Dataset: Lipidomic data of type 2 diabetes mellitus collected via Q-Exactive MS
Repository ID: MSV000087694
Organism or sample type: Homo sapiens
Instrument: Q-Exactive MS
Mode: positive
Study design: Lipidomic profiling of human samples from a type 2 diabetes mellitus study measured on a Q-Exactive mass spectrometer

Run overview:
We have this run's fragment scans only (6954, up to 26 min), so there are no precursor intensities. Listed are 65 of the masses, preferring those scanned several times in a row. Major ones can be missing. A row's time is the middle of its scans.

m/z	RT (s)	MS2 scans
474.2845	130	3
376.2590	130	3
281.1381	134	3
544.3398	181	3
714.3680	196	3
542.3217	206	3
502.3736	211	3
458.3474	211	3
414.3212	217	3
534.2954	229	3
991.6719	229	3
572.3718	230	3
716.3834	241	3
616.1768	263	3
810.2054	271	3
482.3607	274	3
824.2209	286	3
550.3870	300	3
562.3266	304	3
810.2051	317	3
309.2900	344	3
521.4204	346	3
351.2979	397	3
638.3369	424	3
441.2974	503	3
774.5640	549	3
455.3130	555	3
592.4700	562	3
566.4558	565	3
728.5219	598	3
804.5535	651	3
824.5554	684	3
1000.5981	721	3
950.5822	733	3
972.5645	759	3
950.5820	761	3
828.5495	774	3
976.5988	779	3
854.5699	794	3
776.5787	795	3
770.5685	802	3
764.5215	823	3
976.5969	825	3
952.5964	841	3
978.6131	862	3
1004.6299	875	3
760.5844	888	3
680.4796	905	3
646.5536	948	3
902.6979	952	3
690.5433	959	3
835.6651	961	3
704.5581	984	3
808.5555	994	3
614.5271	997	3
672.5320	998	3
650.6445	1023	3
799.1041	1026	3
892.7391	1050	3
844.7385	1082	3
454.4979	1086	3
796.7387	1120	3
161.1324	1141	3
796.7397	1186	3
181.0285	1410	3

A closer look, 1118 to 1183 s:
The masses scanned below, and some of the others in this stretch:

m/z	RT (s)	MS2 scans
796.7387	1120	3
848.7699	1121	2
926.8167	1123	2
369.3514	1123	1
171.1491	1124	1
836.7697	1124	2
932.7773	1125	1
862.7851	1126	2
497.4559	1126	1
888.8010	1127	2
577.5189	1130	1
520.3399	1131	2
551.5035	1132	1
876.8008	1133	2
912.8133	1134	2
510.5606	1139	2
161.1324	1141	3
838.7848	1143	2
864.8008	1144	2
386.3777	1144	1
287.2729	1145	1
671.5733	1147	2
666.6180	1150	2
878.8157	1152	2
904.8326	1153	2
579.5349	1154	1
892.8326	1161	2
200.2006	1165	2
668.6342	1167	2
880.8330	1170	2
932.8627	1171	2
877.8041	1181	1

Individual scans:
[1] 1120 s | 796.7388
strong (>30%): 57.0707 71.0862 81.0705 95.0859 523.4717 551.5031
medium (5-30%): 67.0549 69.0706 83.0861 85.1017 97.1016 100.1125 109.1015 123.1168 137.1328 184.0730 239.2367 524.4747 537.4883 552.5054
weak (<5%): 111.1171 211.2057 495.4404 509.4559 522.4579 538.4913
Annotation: Lipid: TG 46:0 (C49H94O6, [M+NH4]+).
Annotated peaks: m/z 57.0707 C4H9+; m/z 67.0549 C5H7+; m/z 69.0706 C5H9+; m/z 71.0862 C5H11+; m/z 81.0705 C6H9+; m/z 83.0861 C6H11+; m/z 85.1017 C6H13+; m/z 95.0859 C7H11+; m/z 97.1016 C7H13+; m/z 100.1125 C6H14N+; m/z 109.1015 C8H13+; m/z 111.1171 C8H15+; m/z 123.1168 C9H15+; m/z 137.1328 C10H17+; m/z 211.2057 C14H27O+; m/z 239.2367 C16H31O+; m/z 537.4883 C34H65O4+

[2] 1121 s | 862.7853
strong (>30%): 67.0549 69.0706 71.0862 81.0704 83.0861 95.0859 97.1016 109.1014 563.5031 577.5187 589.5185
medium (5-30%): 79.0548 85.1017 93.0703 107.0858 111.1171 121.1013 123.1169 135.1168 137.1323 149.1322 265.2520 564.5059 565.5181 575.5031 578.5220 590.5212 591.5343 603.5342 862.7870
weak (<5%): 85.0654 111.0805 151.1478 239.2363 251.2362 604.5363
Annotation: Level 3: TG 51:2 | C54H100O6 | [M+NH4]+. Sum composition; the individual chains are not resolved.
Annotated peaks: m/z 67.0549 C5H7+; m/z 69.0706 C5H9+; m/z 71.0862 C5H11+; m/z 79.0548 C6H7+; m/z 81.0704 C6H9+; m/z 83.0861 C6H11+; m/z 85.1017 C6H13+; m/z 93.0703 C7H9+; m/z 95.0859 C7H11+; m/z 97.1016 C7H13+; m/z 107.0858 C8H11+; m/z 109.1014 C8H13+; m/z 111.0805 C7H11O+; m/z 111.1171 C8H15+; m/z 121.1013 C9H13+; m/z 123.1169 C9H15+; m/z 135.1168 C10H15+; m/z 137.1323 C10H17+; m/z 149.1322 C11H17+; m/z 151.1478 C11H19+; m/z 862.7870 C54H104NO6+ (precursor)

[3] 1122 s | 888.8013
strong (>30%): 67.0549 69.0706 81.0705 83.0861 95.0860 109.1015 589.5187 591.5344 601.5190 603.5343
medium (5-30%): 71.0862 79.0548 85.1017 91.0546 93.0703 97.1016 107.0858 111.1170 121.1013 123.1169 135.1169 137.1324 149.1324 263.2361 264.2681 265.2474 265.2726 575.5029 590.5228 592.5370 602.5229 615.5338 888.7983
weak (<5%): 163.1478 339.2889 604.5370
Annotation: Level 3: TG 53:3 | C56H102O6 | [M+NH4]+.
Annotated peaks: m/z 67.0549 C5H7+; m/z 69.0706 C5H9+; m/z 71.0862 C5H11+; m/z 79.0548 C6H7+; m/z 81.0705 C6H9+; m/z 83.0861 C6H11+; m/z 85.1017 C6H13+; m/z 91.0546 C7H7+; m/z 93.0703 C7H9+; m/z 95.0860 C7H11+; m/z 97.1016 C7H13+; m/z 107.0858 C8H11+; m/z 109.1015 C8H13+; m/z 111.1170 C8H15+; m/z 121.1013 C9H13+; m/z 123.1169 C9H15+; m/z 135.1169 C10H15+; m/z 137.1324 C10H17+; m/z 149.1324 C11H17+; m/z 163.1478 C12H19+; m/z 601.5190 C39H69O4+; m/z 888.7983 C56H106NO6+ (precursor)

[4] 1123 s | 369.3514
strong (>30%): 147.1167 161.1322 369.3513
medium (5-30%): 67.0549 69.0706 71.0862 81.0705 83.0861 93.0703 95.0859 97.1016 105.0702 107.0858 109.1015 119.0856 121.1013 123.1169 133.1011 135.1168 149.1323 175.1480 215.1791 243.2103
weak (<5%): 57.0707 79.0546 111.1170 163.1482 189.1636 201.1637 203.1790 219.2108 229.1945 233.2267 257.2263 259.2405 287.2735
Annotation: Composition C27H45+; not identified further. (p = 1.00). Likely class: Steroids and steroid derivatives. May be an in-source fragment.
Annotated peaks: m/z 57.0707 C4H9+; m/z 67.0549 C5H7+; m/z 69.0706 C5H9+; m/z 71.0862 C5H11+; m/z 79.0546 C6H7+; m/z 81.0705 C6H9+; m/z 83.0861 C6H11+; m/z 93.0703 C7H9+; m/z 95.0859 C7H11+; m/z 97.1016 C7H13+; m/z 105.0702 C8H9+; m/z 107.0858 C8H11+; m/z 109.1015 C8H13+; m/z 111.1170 C8H15+; m/z 119.0856 C9H11+; m/z 121.1013 C9H13+; m/z 123.1169 C9H15+; m/z 133.1011 C10H13+; m/z 135.1168 C10H15+; m/z 147.1167 C11H15+; m/z 149.1323 C11H17+; m/z 161.1322 C12H17+; m/z 163.1482 C12H19+; m/z 175.1480 C13H19+; m/z 189.1636 C14H21+; m/z 201.1637 C15H21+; m/z 215.1791 C16H23+; m/z 219.2108 C16H27+; m/z 233.2267 C17H29+; m/z 257.2263 C19H29+; m/z 287.2735 C21H35+; m/z 369.3513 C27H45+ (precursor)

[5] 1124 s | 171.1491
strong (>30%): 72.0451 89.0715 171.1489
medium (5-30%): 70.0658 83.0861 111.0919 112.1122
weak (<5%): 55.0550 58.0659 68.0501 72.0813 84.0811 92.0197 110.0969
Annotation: C9H19N2O+; most likely C9H18N2O as [M+H]+. No structure assigned. (p = 0.92).
Annotated peaks: m/z 55.0550 C4H7+; m/z 70.0658 C4H8N+; m/z 72.0451 C3H6NO+; m/z 72.0813 C4H10N+; m/z 83.0861 C6H11+; m/z 84.0811 C5H10N+; m/z 89.0715 C3H9N2O+; m/z 110.0969 C7H12N+; m/z 111.0919 C6H11N2+; m/z 112.1122 C7H14N+; m/z 171.1489 C9H19N2O+ (precursor)
Chance of each structure for C9H18N2O [M+H]+: 3-Cyclohexyl-1,1-dimethylurea, CN(C)C(=O)NC1CCCCC1 28%; something else 72%

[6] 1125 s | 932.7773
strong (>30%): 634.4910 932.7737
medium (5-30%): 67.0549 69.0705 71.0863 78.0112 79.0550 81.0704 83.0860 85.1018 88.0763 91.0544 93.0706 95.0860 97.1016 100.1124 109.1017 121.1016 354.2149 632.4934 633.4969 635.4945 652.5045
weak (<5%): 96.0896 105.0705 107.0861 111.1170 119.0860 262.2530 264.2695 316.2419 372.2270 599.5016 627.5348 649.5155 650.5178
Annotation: Best ion formula, uncertain: C59H104NaO6+. The selected precursor is its M+1 isotope peak.

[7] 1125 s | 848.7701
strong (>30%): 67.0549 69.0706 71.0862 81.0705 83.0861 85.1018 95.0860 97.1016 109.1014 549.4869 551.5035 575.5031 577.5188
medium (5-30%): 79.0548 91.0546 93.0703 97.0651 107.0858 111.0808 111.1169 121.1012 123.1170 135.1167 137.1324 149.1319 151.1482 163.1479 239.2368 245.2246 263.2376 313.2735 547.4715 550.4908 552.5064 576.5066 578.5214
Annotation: [M+NH4]+ of TG 50:2, C53H98O6 (rule-based lipid annotation).
Annotated peaks: m/z 67.0549 C5H7+; m/z 69.0706 C5H9+; m/z 71.0862 C5H11+; m/z 79.0548 C6H7+; m/z 81.0705 C6H9+; m/z 83.0861 C6H11+; m/z 85.1018 C6H13+; m/z 91.0546 C7H7+; m/z 93.0703 C7H9+; m/z 95.0860 C7H11+; m/z 97.0651 C6H9O+; m/z 97.1016 C7H13+; m/z 107.0858 C8H11+; m/z 109.1014 C8H13+; m/z 111.0808 C7H11O+; m/z 111.1169 C8H15+; m/z 121.1012 C9H13+; m/z 123.1170 C9H15+; m/z 135.1167 C10H15+; m/z 137.1324 C10H17+; m/z 149.1319 C11H17+; m/z 151.1482 C11H19+; m/z 163.1479 C12H19+; m/z 239.2368 C16H31O+; m/z 263.2376 C18H31O+; m/z 551.5035 C35H67O4+

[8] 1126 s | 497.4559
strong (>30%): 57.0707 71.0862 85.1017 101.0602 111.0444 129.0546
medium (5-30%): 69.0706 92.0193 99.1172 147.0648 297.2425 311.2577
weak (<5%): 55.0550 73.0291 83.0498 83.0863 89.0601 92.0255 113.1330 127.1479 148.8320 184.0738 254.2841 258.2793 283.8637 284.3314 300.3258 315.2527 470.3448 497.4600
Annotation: Composition C31H61O4+; not identified further. (p = 0.99). Likely class: Fatty Acyls.
Annotated peaks: m/z 55.0550 C4H7+; m/z 57.0707 C4H9+; m/z 69.0706 C5H9+; m/z 71.0862 C5H11+; m/z 85.1017 C6H13+; m/z 99.1172 C7H15+; m/z 101.0602 C5H9O2+; m/z 111.0444 C6H7O2+; m/z 113.1330 C8H17+; m/z 129.0546 C6H9O3+; m/z 147.0648 C6H11O4+; m/z 297.2425 C18H33O3+; m/z 497.4600 C31H61O4+ (precursor)

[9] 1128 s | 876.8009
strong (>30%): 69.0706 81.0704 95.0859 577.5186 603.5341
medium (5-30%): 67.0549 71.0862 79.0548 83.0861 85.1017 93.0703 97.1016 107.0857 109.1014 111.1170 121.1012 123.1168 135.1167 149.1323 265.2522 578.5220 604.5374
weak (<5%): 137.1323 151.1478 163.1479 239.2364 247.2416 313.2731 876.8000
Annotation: Level 3: TG 52:2 | C55H102O6 | [M+NH4]+.
Annotated peaks: m/z 67.0549 C5H7+; m/z 69.0706 C5H9+; m/z 71.0862 C5H11+; m/z 79.0548 C6H7+; m/z 81.0704 C6H9+; m/z 83.0861 C6H11+; m/z 85.1017 C6H13+; m/z 93.0703 C7H9+; m/z 95.0859 C7H11+; m/z 97.1016 C7H13+; m/z 107.0857 C8H11+; m/z 109.1014 C8H13+; m/z 111.1170 C8H15+; m/z 121.1012 C9H13+; m/z 123.1168 C9H15+; m/z 135.1167 C10H15+; m/z 149.1323 C11H17+; m/z 876.8000 C55H106NO6+ (precursor)

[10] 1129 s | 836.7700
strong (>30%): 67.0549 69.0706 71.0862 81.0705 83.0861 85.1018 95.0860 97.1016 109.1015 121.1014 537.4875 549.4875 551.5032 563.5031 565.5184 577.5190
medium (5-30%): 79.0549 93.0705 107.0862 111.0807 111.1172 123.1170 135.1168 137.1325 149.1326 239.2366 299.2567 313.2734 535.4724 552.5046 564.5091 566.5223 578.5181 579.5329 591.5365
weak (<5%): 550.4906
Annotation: Lipid: TG 49:1 (C52H98O6, [M+NH4]+).
Annotated peaks: m/z 67.0549 C5H7+; m/z 69.0706 C5H9+; m/z 71.0862 C5H11+; m/z 79.0549 C6H7+; m/z 81.0705 C6H9+; m/z 83.0861 C6H11+; m/z 85.1018 C6H13+; m/z 93.0705 C7H9+; m/z 95.0860 C7H11+; m/z 97.1016 C7H13+; m/z 107.0862 C8H11+; m/z 109.1015 C8H13+; m/z 111.0807 C7H11O+; m/z 111.1172 C8H15+; m/z 121.1014 C9H13+; m/z 123.1170 C9H15+; m/z 135.1168 C10H15+; m/z 137.1325 C10H17+; m/z 149.1326 C11H17+; m/z 535.4724 C34H63O4+; m/z 551.5032 C35H67O4+; m/z 577.5190 C37H69O4+; m/z 591.5365 C38H71O4+

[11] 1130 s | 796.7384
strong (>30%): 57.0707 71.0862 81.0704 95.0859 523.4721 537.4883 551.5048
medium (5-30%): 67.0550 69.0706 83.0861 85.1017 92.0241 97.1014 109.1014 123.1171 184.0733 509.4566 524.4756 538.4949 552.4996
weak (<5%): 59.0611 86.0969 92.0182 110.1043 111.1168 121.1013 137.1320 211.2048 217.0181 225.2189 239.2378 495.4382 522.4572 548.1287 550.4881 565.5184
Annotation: [M+NH4]+ of TG 46:0, C49H94O6 (rule-based lipid annotation).
Annotated peaks: m/z 57.0707 C4H9+; m/z 67.0550 C5H7+; m/z 69.0706 C5H9+; m/z 71.0862 C5H11+; m/z 81.0704 C6H9+; m/z 83.0861 C6H11+; m/z 85.1017 C6H13+; m/z 95.0859 C7H11+; m/z 97.1014 C7H13+; m/z 109.1014 C8H13+; m/z 123.1171 C9H15+; m/z 509.4566 C32H61O4+; m/z 523.4721 C33H63O4+; m/z 537.4883 C34H65O4+; m/z 551.5048 C35H67O4+; m/z 552.4996 C34H66NO4+

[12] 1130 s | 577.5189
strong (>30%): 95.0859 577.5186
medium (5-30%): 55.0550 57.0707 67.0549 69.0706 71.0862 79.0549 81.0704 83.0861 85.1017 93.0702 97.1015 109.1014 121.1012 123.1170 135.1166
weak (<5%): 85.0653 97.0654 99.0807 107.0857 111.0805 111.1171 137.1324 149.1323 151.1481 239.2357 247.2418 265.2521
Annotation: Composition C37H69O4+; not identified further. (p = 1.00). Likely class: Glycerolipids.
Annotated peaks: m/z 55.0550 C4H7+; m/z 57.0707 C4H9+; m/z 67.0549 C5H7+; m/z 69.0706 C5H9+; m/z 71.0862 C5H11+; m/z 79.0549 C6H7+; m/z 81.0704 C6H9+; m/z 83.0861 C6H11+; m/z 85.1017 C6H13+; m/z 93.0702 C7H9+; m/z 95.0859 C7H11+; m/z 97.1015 C7H13+; m/z 107.0857 C8H11+; m/z 109.1014 C8H13+; m/z 111.1171 C8H15+; m/z 121.1012 C9H13+; m/z 123.1170 C9H15+; m/z 135.1166 C10H15+; m/z 149.1323 C11H17+; m/z 151.1481 C11H19+; m/z 247.2418 C18H31+; m/z 577.5186 C37H69O4+ (precursor)

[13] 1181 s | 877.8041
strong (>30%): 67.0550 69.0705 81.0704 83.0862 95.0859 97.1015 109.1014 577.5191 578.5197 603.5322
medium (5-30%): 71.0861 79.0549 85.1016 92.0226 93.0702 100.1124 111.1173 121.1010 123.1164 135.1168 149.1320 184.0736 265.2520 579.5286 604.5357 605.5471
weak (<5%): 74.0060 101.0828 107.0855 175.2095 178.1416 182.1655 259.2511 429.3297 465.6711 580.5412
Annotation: Composition C55H106NO6+; not identified further. (p = 0.95) Likely class: Glycerolipids. The selected precursor is its M+1 isotope peak.

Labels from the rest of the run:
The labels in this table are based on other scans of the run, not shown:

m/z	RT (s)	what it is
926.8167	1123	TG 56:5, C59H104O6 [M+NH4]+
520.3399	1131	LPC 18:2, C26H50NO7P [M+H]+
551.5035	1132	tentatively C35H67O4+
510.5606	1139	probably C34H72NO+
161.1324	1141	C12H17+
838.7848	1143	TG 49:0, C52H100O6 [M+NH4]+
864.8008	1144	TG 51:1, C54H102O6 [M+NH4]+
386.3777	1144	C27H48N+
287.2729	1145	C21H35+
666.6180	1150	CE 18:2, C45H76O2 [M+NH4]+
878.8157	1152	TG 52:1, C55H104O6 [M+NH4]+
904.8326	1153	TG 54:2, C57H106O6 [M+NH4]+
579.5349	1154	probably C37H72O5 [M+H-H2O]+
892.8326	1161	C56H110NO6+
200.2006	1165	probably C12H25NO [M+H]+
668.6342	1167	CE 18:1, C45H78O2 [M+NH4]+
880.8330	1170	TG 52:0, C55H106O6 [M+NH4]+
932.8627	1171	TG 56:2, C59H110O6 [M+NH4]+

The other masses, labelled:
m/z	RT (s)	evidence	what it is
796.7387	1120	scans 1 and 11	TG 46:0, C49H94O6 [M+NH4]+
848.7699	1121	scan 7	TG 50:2, C53H98O6 [M+NH4]+
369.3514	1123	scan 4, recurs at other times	C27H45+ (perhaps background, or a peak's tail)
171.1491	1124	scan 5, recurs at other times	probably C9H18N2O [M+H]+ (perhaps background, or a peak's tail)
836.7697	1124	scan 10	TG 49:1, C52H98O6 [M+NH4]+
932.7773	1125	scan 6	perhaps an isotope peak of C59H104NaO6+
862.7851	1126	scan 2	TG 51:2, C54H100O6 [M+NH4]+
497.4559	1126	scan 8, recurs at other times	C31H61O4+ (perhaps background, or a peak's tail)
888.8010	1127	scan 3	TG 53:3, C56H102O6 [M+NH4]+
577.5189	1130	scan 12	C37H69O4+
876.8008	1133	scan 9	TG 52:2, C55H102O6 [M+NH4]+
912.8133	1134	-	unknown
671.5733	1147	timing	probably [M+Na]+ of the molecule that gives 666.6180 (CE 18:2)
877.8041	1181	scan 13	perhaps an isotope peak of C55H106NO6+

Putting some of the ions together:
- At 1150 s, 2 masses probably come from one molecule, CE 18:2 (C45H76O2): 666.6180 [M+NH4]+ and 671.5733 [M+Na]+.